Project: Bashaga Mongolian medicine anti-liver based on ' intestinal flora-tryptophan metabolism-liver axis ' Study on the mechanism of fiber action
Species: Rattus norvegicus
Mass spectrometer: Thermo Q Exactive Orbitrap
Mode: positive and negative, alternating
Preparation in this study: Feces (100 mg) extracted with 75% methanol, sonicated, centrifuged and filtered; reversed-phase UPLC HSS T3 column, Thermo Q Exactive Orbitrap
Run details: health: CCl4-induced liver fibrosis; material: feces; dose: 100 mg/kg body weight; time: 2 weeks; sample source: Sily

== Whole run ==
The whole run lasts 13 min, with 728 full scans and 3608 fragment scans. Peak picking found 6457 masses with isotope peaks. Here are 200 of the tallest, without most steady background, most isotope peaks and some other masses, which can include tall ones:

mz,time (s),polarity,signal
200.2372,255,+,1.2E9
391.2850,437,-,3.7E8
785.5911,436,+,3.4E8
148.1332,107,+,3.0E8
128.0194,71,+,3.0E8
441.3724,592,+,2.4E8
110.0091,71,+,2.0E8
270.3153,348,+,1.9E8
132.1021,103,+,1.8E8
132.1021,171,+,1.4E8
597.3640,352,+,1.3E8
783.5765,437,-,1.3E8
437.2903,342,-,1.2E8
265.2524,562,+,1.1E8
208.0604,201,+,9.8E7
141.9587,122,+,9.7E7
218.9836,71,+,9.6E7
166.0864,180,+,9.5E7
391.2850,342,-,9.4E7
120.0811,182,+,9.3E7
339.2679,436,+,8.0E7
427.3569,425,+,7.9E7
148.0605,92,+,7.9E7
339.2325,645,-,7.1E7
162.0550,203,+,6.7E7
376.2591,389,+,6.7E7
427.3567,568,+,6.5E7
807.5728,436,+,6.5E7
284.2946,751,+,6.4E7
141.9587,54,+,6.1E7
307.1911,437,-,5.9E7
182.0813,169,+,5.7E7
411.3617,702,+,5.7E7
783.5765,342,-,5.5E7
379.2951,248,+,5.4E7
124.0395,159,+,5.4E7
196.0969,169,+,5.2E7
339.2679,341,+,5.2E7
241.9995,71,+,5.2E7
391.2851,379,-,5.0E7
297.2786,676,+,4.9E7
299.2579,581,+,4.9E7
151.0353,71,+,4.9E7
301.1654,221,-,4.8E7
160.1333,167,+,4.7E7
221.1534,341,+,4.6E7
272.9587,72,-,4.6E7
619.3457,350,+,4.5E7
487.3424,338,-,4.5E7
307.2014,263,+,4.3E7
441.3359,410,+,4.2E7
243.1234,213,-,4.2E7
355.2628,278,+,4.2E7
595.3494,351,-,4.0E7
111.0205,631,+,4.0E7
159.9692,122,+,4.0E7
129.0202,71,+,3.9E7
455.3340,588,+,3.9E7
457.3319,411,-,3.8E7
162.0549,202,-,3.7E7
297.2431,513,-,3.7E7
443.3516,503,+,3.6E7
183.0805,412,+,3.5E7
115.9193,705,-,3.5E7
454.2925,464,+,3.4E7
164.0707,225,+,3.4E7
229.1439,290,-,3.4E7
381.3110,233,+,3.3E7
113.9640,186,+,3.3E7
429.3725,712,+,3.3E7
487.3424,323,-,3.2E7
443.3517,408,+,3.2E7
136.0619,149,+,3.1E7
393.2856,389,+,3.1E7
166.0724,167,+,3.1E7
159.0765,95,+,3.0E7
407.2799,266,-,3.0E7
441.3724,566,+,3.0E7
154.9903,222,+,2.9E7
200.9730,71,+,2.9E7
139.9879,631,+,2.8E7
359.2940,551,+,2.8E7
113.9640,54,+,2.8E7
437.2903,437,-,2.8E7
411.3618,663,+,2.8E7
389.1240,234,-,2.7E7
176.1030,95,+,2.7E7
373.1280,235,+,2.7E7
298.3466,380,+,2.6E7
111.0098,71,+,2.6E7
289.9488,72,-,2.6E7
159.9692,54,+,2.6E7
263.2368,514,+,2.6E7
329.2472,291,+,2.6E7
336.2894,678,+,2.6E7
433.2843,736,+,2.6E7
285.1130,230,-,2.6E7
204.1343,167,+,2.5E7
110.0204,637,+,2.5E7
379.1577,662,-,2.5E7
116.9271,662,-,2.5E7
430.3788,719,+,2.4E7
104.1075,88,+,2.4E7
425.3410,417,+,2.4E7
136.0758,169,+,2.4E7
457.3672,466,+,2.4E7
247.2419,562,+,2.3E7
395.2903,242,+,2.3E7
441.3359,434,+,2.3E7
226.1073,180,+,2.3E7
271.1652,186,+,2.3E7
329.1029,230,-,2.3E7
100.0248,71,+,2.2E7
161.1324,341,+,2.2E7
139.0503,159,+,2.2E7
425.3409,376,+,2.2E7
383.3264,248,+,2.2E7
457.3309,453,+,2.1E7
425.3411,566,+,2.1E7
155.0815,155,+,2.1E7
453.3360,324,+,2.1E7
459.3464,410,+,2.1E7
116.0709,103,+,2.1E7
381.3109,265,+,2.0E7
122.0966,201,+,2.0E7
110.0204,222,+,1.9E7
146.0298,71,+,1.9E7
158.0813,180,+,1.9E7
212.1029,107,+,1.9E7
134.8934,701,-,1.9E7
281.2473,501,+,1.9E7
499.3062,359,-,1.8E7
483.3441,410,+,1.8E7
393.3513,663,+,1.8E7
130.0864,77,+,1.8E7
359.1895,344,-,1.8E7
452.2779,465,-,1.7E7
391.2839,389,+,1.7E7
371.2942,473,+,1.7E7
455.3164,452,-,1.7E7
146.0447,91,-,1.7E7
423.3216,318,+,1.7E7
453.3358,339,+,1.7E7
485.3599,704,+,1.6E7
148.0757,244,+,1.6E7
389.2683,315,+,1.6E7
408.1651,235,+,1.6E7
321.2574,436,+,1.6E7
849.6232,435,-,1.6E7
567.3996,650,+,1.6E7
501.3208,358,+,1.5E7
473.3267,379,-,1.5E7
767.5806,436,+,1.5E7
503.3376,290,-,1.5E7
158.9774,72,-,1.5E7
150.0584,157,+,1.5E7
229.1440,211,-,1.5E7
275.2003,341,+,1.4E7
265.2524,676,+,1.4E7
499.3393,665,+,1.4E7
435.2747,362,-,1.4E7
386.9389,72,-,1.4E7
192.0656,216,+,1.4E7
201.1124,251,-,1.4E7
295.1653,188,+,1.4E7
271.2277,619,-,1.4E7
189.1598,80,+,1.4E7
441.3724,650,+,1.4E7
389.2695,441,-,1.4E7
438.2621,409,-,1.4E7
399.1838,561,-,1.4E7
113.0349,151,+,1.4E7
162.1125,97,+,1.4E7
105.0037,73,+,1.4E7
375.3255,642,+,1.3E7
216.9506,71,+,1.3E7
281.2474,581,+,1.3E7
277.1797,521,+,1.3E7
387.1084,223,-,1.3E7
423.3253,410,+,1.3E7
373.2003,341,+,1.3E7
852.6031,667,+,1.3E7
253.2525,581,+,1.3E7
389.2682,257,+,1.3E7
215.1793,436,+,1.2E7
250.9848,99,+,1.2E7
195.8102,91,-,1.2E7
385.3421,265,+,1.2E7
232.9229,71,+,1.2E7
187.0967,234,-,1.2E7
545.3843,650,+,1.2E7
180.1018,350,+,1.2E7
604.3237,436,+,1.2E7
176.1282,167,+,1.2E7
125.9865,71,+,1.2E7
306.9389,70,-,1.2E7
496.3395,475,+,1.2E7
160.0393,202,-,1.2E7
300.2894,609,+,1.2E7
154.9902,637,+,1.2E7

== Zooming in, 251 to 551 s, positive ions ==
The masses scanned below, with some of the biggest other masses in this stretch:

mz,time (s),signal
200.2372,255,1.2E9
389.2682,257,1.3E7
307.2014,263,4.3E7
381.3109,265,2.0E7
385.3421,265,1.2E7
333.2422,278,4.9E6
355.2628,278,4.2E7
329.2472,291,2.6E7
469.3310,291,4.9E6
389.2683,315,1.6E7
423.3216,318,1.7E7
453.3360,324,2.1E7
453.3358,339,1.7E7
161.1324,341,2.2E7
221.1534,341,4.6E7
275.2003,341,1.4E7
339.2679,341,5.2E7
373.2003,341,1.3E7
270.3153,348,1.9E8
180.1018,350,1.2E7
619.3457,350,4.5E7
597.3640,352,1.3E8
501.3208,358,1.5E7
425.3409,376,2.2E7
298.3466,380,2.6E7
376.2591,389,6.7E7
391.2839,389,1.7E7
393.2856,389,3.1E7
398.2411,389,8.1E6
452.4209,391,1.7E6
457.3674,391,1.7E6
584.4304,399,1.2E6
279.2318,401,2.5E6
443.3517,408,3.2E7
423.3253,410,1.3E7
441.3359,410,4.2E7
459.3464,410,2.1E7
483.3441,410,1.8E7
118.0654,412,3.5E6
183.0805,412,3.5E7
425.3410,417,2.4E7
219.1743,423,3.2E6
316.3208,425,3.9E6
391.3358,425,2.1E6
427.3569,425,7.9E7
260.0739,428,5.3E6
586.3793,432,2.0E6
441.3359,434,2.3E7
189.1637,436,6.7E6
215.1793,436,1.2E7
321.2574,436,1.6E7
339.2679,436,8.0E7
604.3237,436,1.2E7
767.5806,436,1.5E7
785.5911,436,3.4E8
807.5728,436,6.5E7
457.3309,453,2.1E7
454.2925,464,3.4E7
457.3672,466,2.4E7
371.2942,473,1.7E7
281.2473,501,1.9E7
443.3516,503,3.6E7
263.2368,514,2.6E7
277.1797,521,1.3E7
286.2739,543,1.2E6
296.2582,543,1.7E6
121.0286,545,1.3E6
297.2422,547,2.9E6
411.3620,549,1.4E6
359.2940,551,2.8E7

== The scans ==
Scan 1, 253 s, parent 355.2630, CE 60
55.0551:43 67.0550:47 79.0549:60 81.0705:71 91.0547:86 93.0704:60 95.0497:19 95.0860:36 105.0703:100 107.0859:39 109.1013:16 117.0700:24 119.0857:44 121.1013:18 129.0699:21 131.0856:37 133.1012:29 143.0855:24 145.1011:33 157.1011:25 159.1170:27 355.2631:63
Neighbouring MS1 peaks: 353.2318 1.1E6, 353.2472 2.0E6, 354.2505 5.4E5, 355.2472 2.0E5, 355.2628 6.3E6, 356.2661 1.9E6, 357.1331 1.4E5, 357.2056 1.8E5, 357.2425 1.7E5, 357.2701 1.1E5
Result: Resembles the [M+H]+ spectrum of dehydroabietic acid (CC(C)c1ccc2c(c1)CCC1C(C)(C(=O)O)CCCC21C, m/z 301.2162); the precursor differs by +C4H6. 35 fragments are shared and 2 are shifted. That gives C24H34O2 ([M+H]+). The formula is firmer than the structure.
Peaks:
55.0551: C4H7+
67.0550: C5H7+
79.0549: C6H7+
81.0705: C6H9+
91.0547: C7H7+
93.0704: C7H9+
95.0497: C6H7O+
95.0860: C7H11+
105.0703: C8H9+
107.0859: C8H11+
109.1013: C8H13+
117.0700: C9H9+
119.0857: C9H11+
121.1013: C9H13+
129.0699: C10H9+
131.0856: C10H11+
133.1012: C10H13+
143.0855: C11H11+
145.1011: C11H13+
157.1011: C12H13+
159.1170: C12H15+
355.2631: precursor

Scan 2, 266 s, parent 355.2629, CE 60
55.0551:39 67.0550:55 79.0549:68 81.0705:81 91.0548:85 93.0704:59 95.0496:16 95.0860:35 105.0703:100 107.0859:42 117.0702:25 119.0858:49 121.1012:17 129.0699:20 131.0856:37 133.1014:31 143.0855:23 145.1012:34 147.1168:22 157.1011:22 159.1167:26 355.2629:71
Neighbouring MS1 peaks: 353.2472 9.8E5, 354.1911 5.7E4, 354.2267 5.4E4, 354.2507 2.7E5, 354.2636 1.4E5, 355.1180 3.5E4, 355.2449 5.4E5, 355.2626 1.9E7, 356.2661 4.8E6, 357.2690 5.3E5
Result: Ion formula C24H35O2+; adduct and structure open. Class: Steroids and steroid derivatives.
Peaks:
55.0551: C4H7+
67.0550: C5H7+
79.0549: C6H7+
81.0705: C6H9+
91.0548: C7H7+
93.0704: C7H9+
95.0496: C6H7O+
95.0860: C7H11+
105.0703: C8H9+
107.0859: C8H11+
117.0702: C9H9+
119.0858: C9H11+
121.1012: C9H13+
129.0699: C10H9+
131.0856: C10H11+
133.1014: C10H13+
143.0855: C11H11+
145.1012: C11H13+
147.1168: C11H15+
157.1011: C12H13+
159.1167: C12H15+
355.2629: precursor

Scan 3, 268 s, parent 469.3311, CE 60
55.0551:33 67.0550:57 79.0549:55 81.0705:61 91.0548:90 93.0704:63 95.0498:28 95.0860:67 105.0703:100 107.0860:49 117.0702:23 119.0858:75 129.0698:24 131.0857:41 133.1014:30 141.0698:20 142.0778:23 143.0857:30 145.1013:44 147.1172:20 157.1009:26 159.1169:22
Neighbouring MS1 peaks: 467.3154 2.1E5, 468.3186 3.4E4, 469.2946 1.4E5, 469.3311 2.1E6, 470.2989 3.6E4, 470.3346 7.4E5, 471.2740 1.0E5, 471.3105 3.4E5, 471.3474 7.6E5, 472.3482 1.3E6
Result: Ion formula C30H45O4+; adduct and structure open.
Peaks:
55.0551: C4H7+
67.0550: C5H7+
79.0549: C6H7+
81.0705: C6H9+
91.0548: C7H7+
93.0704: C7H9+
95.0498: C6H7O+
95.0860: C7H11+
105.0703: C8H9+
107.0860: C8H11+
117.0702: C9H9+
119.0858: C9H11+
129.0698: C10H9+
131.0857: C10H11+
133.1014: C10H13+
141.0698: C11H9+
142.0778: C11H10+•
143.0857: C11H11+
145.1013: C11H13+
147.1172: C11H15+
157.1009: C12H13+
159.1169: C12H15+

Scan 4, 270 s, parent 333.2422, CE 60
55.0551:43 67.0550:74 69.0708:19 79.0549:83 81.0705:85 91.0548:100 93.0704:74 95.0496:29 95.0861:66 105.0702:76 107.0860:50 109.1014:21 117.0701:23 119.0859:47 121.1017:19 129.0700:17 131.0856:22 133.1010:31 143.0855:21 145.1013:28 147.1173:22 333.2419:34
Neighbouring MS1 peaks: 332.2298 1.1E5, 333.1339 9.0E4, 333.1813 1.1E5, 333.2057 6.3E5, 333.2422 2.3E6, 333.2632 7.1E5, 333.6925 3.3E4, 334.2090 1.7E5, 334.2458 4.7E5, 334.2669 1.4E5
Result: Ion formula C21H33O3+; adduct and structure open.
Peaks:
55.0551: C4H7+
67.0550: C5H7+
69.0708: C5H9+
79.0549: C6H7+
81.0705: C6H9+
91.0548: C7H7+
93.0704: C7H9+
95.0496: C6H7O+
95.0861: C7H11+
105.0702: C8H9+
107.0860: C8H11+
109.1014: C8H13+
117.0701: C9H9+
119.0859: C9H11+
121.1017: C9H13+
129.0700: C10H9+
131.0856: C10H11+
133.1010: C10H13+
143.0855: C11H11+
145.1013: C11H13+
147.1173: C11H15+
333.2419: precursor

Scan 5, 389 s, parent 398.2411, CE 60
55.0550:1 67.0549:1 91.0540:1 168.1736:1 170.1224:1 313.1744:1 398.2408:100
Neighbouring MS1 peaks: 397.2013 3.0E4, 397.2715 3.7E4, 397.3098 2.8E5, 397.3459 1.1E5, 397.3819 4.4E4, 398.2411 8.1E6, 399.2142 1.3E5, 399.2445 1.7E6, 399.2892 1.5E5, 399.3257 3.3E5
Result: [M+Na]+ of C21H33N3O3; best candidate, uncertain: CC(C)(C)C(=O)Nc1cc(NC(=O)C(C)(C)C)cc(NC(=O)C(C)(C)C)c1. Another ion of the same compound would help confirm this.
Peaks:
55.0550: C4H7+
67.0549: C5H7+
91.0540: C7H7+
398.2408: precursor

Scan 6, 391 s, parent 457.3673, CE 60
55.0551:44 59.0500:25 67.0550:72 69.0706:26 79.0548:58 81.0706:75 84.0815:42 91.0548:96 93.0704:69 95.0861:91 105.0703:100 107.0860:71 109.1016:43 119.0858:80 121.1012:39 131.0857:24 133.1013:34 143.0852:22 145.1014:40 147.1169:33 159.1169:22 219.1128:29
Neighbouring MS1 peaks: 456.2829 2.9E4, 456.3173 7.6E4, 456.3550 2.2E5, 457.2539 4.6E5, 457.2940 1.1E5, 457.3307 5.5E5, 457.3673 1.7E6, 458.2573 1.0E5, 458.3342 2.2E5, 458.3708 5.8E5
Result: Low-mass fragments fit 147.1169 C11H15+, 145.1014 C11H13+, 133.1013 C10H13+, 131.0857 C10H11+, 121.1012 C9H13+, 119.0858 C9H11+, 109.1016 C8H13+, 107.0860 C8H11+, 105.0703 C8H9+, 95.0861 C7H11+, 93.0704 C7H9+, 91.0548 C7H7+, 84.0815 C5H10N+, 81.0706 C6H9+, 79.0548 C6H7+, 69.0706 C5H9+, 67.0550 C5H7+. Possible markers: 91.0548 (benzyl or tropylium), 84.0815 (lysine or pipecolate immonium).

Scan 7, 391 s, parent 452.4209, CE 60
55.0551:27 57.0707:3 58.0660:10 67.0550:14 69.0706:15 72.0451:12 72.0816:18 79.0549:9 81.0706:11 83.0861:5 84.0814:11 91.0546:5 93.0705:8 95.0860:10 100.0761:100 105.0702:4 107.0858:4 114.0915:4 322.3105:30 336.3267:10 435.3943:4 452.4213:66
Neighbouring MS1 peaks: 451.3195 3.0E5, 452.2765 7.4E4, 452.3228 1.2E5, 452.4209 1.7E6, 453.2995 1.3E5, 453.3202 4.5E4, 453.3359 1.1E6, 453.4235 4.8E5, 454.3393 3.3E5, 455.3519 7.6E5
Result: Low-mass fragments fit 100.0761 C5H10NO+, 95.0860 C7H11+, 93.0705 C7H9+, 84.0814 C5H10N+, 81.0706 C6H9+, 79.0549 C6H7+, 72.0816 C4H10N+, 72.0451 C3H6NO+, 69.0706 C5H9+, 67.0550 C5H7+.

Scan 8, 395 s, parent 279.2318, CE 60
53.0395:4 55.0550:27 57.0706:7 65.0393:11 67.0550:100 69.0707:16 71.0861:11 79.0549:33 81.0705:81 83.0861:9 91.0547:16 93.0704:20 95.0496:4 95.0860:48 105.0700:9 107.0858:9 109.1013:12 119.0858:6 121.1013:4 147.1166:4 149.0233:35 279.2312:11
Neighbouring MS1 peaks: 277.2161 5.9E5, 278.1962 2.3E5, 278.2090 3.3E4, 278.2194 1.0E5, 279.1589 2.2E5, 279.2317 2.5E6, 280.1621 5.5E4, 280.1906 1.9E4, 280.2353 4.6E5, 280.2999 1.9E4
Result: A weak lead: FA 18:2;O, C18H32O3, [M+H-H2O]+.
Peaks:
55.0550: C4H7+
57.0706: C4H9+
65.0393: C5H5+
67.0550: C5H7+
69.0707: C5H9+
71.0861: C5H11+
79.0549: C6H7+
81.0705: C6H9+
83.0861: C6H11+
91.0547: C7H7+
93.0704: C7H9+
95.0860: C7H11+
105.0700: C8H9+
107.0858: C8H11+
109.1013: C8H13+
119.0858: C9H11+
279.2312: precursor

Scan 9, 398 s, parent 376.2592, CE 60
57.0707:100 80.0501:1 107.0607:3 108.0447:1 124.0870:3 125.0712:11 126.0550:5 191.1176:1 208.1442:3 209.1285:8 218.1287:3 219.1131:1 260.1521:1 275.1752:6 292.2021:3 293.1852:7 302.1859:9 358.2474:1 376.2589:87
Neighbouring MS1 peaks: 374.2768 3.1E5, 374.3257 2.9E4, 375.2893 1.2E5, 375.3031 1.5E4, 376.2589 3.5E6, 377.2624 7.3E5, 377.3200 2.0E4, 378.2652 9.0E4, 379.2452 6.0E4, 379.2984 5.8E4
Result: Comes out with scan 5, and the two masses fit one molecule, C21H33N3O3, as [M+Na]+ there and [M+H]+ here. [M+H]+ of C21H33N3O3, probably CC(C)(C)C(=O)Nc1cc(NC(=O)C(C)(C)C)cc(NC(=O)C(C)(C)C)c1. Class: Benzene and substituted derivatives.
Ranked candidates for C21H33N3O3 [M+H]+:
CC(C)(C)C(=O)Nc1cc(NC(=O)C(C)(C)C)cc(NC(=O)C(C)(C)C)c1 0.74
other 0.26
Peaks:
57.0707: C4H9+ from *C(C)(C)C
125.0712: C6H9N2O+
126.0550: C6H8NO2+
209.1285: C11H17N2O2+
376.2589: precursor

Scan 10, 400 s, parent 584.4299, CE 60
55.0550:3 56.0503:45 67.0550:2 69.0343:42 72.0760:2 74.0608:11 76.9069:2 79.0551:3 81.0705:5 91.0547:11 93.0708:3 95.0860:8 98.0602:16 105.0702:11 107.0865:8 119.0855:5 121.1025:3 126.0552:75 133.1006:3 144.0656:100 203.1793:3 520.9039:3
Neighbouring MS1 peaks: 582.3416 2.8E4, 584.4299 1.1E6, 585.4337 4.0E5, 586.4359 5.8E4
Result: Low-mass fragments fit 126.0552 C6H8NO2+, 119.0855 C9H11+, 105.0702 C8H9+, 98.0602 C5H8NO+, 95.0860 C7H11+, 91.0547 C7H7+, 81.0705 C6H9+, 74.0608 C3H8NO+.

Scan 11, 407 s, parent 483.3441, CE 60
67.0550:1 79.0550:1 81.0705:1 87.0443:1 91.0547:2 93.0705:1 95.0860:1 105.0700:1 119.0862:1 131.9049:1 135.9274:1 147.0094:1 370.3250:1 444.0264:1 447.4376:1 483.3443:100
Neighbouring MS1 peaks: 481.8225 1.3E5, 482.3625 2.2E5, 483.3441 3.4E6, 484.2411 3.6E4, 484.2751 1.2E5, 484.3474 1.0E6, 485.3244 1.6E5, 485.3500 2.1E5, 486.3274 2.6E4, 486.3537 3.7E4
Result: Ion C29H48NaO4+, likely [M+Na]+ of C29H48O4; structure open. A better scan would help confirm this.
Ranked candidates for C29H48O4 [M+Na]+:
Lexacalcitol, C=C1C(=CC=C2CCCC3(C)C2CCC3C(C)OCCCC(O)(CC)CC)CC(O)CC1O 0.32
C=C1C(=CC=C2CCCC3(C)C2CCC3C(C)COCCC(O)(CC)CC)CC(O)CC1O 0.04
C=C(COCC(O)(CCC)CCC)C1CCC2C(=CC=C3CC(O)CC(O)C3)CCCC12C 0.03
C=C(COCCCC(O)(CC)CC)C1CCC2C(=CC=C3CC(O)CC(O)C3)CCCC12C 0.03
other 0.58
Peaks:
67.0550: C5H7+
79.0550: C6H7+
81.0705: C6H9+
87.0443: C4H7O2+
91.0547: C7H7+
93.0705: C7H9+
95.0860: C7H11+
105.0700: C8H9+
119.0862: C9H11+
370.3250: C26H42O+•
483.3443: precursor

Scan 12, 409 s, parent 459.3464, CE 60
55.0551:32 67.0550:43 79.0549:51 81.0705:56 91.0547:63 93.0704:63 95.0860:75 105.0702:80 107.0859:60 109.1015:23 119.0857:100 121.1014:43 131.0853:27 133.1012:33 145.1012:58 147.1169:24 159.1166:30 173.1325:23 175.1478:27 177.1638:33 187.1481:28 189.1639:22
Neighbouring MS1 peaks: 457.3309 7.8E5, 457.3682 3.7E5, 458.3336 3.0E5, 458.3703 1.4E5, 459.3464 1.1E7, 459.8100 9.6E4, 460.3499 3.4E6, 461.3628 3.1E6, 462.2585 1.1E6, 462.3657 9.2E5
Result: Ion C29H47O4+, likely [M+H]+ of C29H46O4; structure open. Class: Prenol lipids.
Peaks:
55.0551: C4H7+
67.0550: C5H7+
79.0549: C6H7+
81.0705: C6H9+
91.0547: C7H7+
93.0704: C7H9+
95.0860: C7H11+
105.0702: C8H9+
107.0859: C8H11+
109.1015: C8H13+
119.0857: C9H11+
121.1014: C9H13+
131.0853: C10H11+
133.1012: C10H13+
145.1012: C11H13+
147.1169: C11H15+
159.1166: C12H15+
173.1325: C13H17+
177.1638: C13H21+
187.1481: C14H19+
189.1639: C14H21+

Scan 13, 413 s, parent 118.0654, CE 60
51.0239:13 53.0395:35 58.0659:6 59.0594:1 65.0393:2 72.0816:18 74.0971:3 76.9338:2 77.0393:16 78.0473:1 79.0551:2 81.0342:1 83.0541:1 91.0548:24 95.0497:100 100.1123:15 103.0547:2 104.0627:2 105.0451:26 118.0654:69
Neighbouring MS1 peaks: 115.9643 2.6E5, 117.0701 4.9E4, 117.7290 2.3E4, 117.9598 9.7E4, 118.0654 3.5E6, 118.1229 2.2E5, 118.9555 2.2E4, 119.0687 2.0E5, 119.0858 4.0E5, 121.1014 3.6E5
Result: Best ion formula, uncertain: C8H8N+.

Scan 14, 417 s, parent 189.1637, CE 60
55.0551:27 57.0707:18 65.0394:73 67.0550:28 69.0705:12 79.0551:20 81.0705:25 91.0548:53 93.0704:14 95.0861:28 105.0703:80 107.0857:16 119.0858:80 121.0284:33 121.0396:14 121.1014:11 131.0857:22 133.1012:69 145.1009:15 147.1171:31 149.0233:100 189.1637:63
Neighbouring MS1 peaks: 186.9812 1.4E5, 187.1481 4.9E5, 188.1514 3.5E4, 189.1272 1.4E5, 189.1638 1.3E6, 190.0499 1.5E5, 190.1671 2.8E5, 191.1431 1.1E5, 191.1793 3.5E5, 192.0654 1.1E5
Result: Ion formula C14H21+; adduct and structure open.
Peaks:
55.0551: C4H7+
57.0707: C4H9+
65.0394: C5H5+
67.0550: C5H7+
69.0705: C5H9+
79.0551: C6H7+
81.0705: C6H9+
91.0548: C7H7+ (C7H14 lost)
93.0704: C7H9+ (C7H12 lost)
95.0861: C7H11+ (C7H10 lost)
105.0703: C8H9+ (C6H12 lost)
107.0857: C8H11+ (C6H10 lost)
119.0858: C9H11+ (C5H10 lost)
121.1014: C9H13+ (C5H8 lost)
131.0857: C10H11+ (C4H10 lost)
133.1012: C10H13+ (C4H8 lost)
145.1009: C11H13+ (C3H8 lost)
147.1171: C11H15+ (C3H6 lost)
189.1637: precursor

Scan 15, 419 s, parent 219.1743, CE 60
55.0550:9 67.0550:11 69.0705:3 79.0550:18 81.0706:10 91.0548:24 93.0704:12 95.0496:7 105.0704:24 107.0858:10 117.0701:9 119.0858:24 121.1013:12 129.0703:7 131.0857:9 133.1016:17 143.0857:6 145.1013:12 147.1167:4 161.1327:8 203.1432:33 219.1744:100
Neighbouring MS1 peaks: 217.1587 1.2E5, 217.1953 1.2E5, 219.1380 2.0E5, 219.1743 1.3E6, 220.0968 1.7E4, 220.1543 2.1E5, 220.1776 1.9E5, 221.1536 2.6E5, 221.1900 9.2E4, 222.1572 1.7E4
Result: Ion formula C15H23O+; adduct and structure open.
Peaks:
55.0550: C4H7+
67.0550: C5H7+
69.0705: C5H9+
79.0550: C6H7+
81.0706: C6H9+
91.0548: C7H7+
93.0704: C7H9+
95.0496: C6H7O+
105.0704: C8H9+
107.0858: C8H11+
117.0701: C9H9+
119.0858: C9H11+
121.1013: C9H13+ (C6H10O lost)
131.0857: C10H11+ (C5H12O lost)
133.1016: C10H13+ (C5H10O lost)
145.1013: C11H13+ (C4H10O lost)
147.1167: C11H15+ (C4H8O lost)
161.1327: C12H17+ (C3H6O lost)
203.1432: C14H19O+ (CH4 lost)
219.1744: precursor

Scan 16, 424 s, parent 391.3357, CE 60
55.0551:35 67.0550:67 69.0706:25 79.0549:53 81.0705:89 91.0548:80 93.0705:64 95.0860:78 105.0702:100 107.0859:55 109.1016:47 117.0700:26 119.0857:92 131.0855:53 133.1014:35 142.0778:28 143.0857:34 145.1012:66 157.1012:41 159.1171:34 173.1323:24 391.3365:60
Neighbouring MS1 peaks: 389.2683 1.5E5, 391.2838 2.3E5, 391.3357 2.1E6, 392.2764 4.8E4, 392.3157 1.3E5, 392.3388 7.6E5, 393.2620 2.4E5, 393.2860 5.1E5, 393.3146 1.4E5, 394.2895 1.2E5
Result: Best ion formula, uncertain: C29H43+.
Peaks:
55.0551: C4H7+
67.0550: C5H7+
69.0706: C5H9+
79.0549: C6H7+
81.0705: C6H9+
91.0548: C7H7+
93.0705: C7H9+
95.0860: C7H11+
105.0702: C8H9+
107.0859: C8H11+
109.1016: C8H13+
117.0700: C9H9+
119.0857: C9H11+
131.0855: C10H11+
133.1014: C10H13+
142.0778: C11H10+•
143.0857: C11H11+
145.1012: C11H13+
157.1012: C12H13+
159.1171: C12H15+
173.1323: C13H17+
391.3365: precursor

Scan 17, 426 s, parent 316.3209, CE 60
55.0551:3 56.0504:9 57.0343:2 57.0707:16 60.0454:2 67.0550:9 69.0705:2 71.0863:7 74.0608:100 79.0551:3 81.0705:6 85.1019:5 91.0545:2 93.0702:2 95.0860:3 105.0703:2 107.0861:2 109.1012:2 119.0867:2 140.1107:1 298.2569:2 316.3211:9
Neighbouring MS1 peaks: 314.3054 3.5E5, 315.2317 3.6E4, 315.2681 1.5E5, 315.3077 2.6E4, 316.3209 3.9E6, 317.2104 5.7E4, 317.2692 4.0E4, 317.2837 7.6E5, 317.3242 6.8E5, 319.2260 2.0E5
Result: Best ion formula, uncertain: C19H42NO2+.
Peaks:
56.0504: C3H6N+
57.0707: C4H9+
67.0550: C5H7+
71.0863: C5H11+
74.0608: C3H8NO+
81.0705: C6H9+
85.1019: C6H13+
316.3211: precursor

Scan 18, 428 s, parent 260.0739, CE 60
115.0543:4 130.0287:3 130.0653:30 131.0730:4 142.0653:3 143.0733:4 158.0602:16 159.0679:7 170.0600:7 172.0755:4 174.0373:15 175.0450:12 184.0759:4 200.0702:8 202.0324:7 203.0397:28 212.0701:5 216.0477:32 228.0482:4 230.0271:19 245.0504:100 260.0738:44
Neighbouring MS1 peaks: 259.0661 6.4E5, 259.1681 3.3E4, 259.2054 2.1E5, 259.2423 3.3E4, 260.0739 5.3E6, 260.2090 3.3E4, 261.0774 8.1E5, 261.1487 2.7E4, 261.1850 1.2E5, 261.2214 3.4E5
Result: Ion C14H14NO2S+, likely [M+H]+ of C14H13NO2S; structure open.

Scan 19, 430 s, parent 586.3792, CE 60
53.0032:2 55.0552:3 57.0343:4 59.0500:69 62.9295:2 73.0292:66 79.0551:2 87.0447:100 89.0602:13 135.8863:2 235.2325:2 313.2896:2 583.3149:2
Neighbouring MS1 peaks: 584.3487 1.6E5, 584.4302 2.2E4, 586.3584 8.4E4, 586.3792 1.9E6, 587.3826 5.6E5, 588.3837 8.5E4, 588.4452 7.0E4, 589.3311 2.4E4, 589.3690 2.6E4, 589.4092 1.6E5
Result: Best ion formula, uncertain: C27H56NO12+. The call may need more than this one scan.
Peaks:
57.0343: C3H5O+
59.0500: C3H7O+
73.0292: C3H5O2+
87.0447: C4H7O2+
89.0602: C4H9O2+

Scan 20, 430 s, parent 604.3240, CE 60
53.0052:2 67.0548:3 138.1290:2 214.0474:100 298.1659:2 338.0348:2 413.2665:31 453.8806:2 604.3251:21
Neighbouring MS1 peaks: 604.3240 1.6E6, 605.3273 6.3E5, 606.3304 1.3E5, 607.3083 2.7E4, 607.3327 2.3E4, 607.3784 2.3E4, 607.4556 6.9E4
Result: Ion C34H47NNaO7+, likely [M+Na]+ of C34H47NO7; structure open. A better scan would help confirm this.
Ranked candidates for C34H47NO7 [M+Na]+:
CC(CCC(=O)O)C1CCC2C3C(O)CC4CC(OC(=O)CC5C(=O)Nc6ccccc65)CCC4(C)C3CC(O)C12C (in silico) 0.14
other 0.86
Peaks:
214.0474: C10H9NNaO3+
604.3251: precursor

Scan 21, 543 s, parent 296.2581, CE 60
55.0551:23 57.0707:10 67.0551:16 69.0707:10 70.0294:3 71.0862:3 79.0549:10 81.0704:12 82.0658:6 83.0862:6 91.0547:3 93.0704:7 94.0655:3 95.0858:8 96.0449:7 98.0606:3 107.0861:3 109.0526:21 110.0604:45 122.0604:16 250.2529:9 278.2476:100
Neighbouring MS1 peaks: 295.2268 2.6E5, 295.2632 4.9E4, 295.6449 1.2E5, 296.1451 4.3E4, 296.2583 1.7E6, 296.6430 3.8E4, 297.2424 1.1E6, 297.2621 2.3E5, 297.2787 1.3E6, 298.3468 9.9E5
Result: Ion formula C18H34NO2+; adduct and structure open.
Peaks:
55.0551: C4H7+
57.0707: C4H9+
67.0551: C5H7+
69.0707: C5H9+
79.0549: C6H7+
81.0704: C6H9+
82.0658: C5H8N+
83.0862: C6H11+
93.0704: C7H9+
95.0858: C7H11+
96.0449: C5H6NO+
109.0526: C6H7NO+•
110.0604: C6H8NO+
122.0604: C7H8NO+

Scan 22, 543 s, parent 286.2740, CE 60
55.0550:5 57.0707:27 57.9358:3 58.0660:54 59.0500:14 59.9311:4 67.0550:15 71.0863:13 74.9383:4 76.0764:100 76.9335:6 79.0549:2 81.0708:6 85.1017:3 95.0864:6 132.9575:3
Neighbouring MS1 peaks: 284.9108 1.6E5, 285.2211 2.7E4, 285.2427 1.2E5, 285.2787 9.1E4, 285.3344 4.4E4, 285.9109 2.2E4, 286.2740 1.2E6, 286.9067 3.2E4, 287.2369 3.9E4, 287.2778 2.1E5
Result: Tentatively N-(2-hydroxypropyl)tetradecanamide, CCCCCCCCCCCCCC(=O)NCC(C)O or a related isomer (C17H35NO2, [M+H]+). Class: Fatty Acyls.
Peaks:
55.0550: C4H7+
57.0707: C4H9+
58.0660: C3H8N+
59.0500: C3H7O+
67.0550: C5H7+
71.0863: C5H11+
76.0764: C3H10NO+
81.0708: C6H9+
95.0864: C7H11+

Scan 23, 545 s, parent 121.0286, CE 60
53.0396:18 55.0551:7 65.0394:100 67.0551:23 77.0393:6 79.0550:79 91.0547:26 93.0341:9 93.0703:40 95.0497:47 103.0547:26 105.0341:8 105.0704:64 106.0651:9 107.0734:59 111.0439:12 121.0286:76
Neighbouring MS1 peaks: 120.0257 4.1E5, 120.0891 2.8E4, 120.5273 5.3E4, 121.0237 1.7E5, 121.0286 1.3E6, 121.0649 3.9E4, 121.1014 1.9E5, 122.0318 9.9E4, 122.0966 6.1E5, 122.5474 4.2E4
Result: Ion formula C7H5O2+; adduct and structure open. Much of the strong signal is not assigned to this ion.

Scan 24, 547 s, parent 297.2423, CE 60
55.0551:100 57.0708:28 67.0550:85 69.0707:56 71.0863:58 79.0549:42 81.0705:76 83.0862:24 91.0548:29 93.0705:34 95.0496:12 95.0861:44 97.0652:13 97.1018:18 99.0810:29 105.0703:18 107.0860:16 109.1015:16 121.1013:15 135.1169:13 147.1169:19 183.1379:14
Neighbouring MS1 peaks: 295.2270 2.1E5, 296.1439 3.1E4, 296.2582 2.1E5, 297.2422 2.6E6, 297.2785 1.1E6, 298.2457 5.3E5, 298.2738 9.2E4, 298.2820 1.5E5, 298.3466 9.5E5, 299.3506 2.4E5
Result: A weak lead: FA 18:2;O, C18H32O3, [M+H]+.
Peaks:
55.0551: C4H7+
57.0708: C4H9+
67.0550: C5H7+
69.0707: C5H9+
71.0863: C5H11+
79.0549: C6H7+
81.0705: C6H9+
83.0862: C6H11+
91.0548: C7H7+
93.0705: C7H9+
95.0496: C6H7O+
95.0861: C7H11+
97.0652: C6H9O+
97.1018: C7H13+
99.0810: C6H11O+
105.0703: C8H9+
107.0860: C8H11+
109.1015: C8H13+
121.1013: C9H13+
135.1169: C10H15+
147.1169: C11H15+
183.1379: C11H19O2+

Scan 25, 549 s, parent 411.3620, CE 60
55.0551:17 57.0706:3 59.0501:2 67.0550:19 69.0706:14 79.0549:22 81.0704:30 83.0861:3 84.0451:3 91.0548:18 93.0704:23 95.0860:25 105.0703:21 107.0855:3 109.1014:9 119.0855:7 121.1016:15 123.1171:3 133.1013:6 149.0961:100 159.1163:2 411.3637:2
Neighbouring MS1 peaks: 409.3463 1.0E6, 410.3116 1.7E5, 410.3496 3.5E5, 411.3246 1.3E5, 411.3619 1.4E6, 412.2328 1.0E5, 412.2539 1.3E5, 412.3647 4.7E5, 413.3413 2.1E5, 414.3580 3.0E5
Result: Ion C29H47O+, likely [M+H]+ of C29H46O; structure open. Class: Prenol lipids.
Ranked candidates for C29H46O [M+H]+:
CC(C)=CCCC(C)CCCC(C)=CCCC1(C)CCc2cc(C)c(C)c(C)c2O1 0.13
CC(C)=CCCC(C)=CCCC(C)CCCC1(C)CCc2c(C)cc(C)c(C)c2O1 (in silico) 0.07
other 0.80
Peaks:
55.0551: C4H7+
67.0550: C5H7+
69.0706: C5H9+
79.0549: C6H7+
81.0704: C6H9+
91.0548: C7H7+
93.0704: C7H9+
95.0860: C7H11+
105.0703: C8H9+
109.1014: C8H13+
119.0855: C9H11+
121.1016: C9H13+
133.1013: C10H13+
149.0961: C10H13O+
411.3637: precursor

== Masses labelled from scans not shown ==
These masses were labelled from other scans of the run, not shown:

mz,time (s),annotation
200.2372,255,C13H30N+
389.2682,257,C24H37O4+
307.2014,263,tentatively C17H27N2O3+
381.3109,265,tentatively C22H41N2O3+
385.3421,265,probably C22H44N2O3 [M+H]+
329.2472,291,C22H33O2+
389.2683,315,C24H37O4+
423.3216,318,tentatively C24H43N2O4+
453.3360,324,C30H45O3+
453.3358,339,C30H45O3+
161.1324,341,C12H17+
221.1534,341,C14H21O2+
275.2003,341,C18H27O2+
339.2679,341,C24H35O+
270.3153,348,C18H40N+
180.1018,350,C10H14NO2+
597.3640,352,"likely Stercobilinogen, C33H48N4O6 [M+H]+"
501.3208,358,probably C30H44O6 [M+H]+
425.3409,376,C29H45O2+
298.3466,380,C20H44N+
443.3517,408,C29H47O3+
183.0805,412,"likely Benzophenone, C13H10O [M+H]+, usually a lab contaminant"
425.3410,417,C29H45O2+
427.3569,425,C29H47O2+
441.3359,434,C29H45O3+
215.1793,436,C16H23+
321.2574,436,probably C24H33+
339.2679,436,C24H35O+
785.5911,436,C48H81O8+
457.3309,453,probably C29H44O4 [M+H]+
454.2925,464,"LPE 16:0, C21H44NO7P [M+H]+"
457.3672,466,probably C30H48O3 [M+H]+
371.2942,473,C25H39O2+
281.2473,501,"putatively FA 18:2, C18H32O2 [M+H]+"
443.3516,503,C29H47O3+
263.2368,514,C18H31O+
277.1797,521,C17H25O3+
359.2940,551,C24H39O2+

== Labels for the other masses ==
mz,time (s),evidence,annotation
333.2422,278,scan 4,C21H33O3+
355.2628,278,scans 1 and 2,probably C24H34O2 [M+H]+
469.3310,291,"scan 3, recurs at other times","C30H45O4+ (perhaps background, or a peak's tail)"
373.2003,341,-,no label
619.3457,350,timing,probably [M+Na]+ of the molecule that gives 597.3640 (likely Stercobilinogen)
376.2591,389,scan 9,"likely CC(C)(C)C(=O)Nc1cc(NC(=O)C(C)(C)C)cc(NC(=O)C(C)(C)C)c1, C21H33N3O3 [M+H]+, usually a lab contaminant"
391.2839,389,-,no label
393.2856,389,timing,"probably [M+NH4]+ of the molecule that gives 376.2591 (C21H33N3O3), usually a lab contaminant"
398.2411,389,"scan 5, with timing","probably [M+Na]+ of the molecule that gives 376.2591 (C21H33N3O3), usually a lab contaminant"
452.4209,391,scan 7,no label
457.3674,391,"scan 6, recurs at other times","no label (perhaps background, or a peak's tail)"
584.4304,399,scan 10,no label
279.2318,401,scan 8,"tentatively FA 18:2;O, C18H32O3 [M+H-H2O]+"
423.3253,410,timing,probably [M+H-2H2O]+ of the molecule that gives 459.3464 (C29H46O4)
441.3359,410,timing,probably [M+H-H2O]+ of the molecule that gives 459.3464 (C29H46O4)
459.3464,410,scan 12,probably C29H46O4 [M+H]+
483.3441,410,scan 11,probably C29H48O4 [M+Na]+
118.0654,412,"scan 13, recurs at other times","tentatively C8H8N+ (perhaps background, or a peak's tail)"
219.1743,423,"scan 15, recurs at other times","C15H23O+ (perhaps background, or a peak's tail)"
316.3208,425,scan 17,tentatively C19H42NO2+
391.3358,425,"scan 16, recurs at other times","tentatively C29H43+ (perhaps background, or a peak's tail)"
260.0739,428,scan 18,probably C14H13NO2S [M+H]+
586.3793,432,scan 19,tentatively C27H56NO12+
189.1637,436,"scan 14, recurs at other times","C14H21+ (perhaps background, or a peak's tail)"
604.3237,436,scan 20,probably C34H47NO7 [M+Na]+
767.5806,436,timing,probably [M+H-H2O]+ of the molecule that gives 785.5911 (C48H80O8)
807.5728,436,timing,probably [M+Na]+ of the molecule that gives 785.5911 (C48H80O8)
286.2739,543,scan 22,"tentatively N-(2-hydroxypropyl)tetradecanamide or an isomer, C17H35NO2 [M+H]+, usually a lab contaminant"
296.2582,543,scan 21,C18H34NO2+
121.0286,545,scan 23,probably C7H5O2+ (the spectrum may be mixed)
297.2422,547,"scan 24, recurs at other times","tentatively FA 18:2;O, C18H32O3 [M+H]+ (perhaps background, or a peak's tail)"
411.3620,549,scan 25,probably C29H46O [M+H]+

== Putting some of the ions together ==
- At 352 s, 2 masses probably come from one molecule, likely Stercobilinogen (C33H48N4O6): 597.3640 [M+H]+ and 619.3457 [M+Na]+.
- At 389 s, 3 masses probably come from one molecule, likely CC(C)(C)C(=O)Nc1cc(NC(=O)C(C)(C)C)cc(NC(=O)C(C)(C)C)c1 (C21H33N3O3), usually a lab contaminant: 376.2591 [M+H]+, 398.2411 [M+Na]+ and 393.2856 [M+NH4]+.
- At 410 s, 3 masses probably come from one molecule, C29H46O4: 459.3464 [M+H]+, 441.3359 [M+H-H2O]+ and 423.3253 [M+H-2H2O]+.
- At 436 s, 3 masses probably come from one molecule, C48H80O8: 785.5911 [M+H]+, 807.5728 [M+Na]+ and 767.5806 [M+H-H2O]+.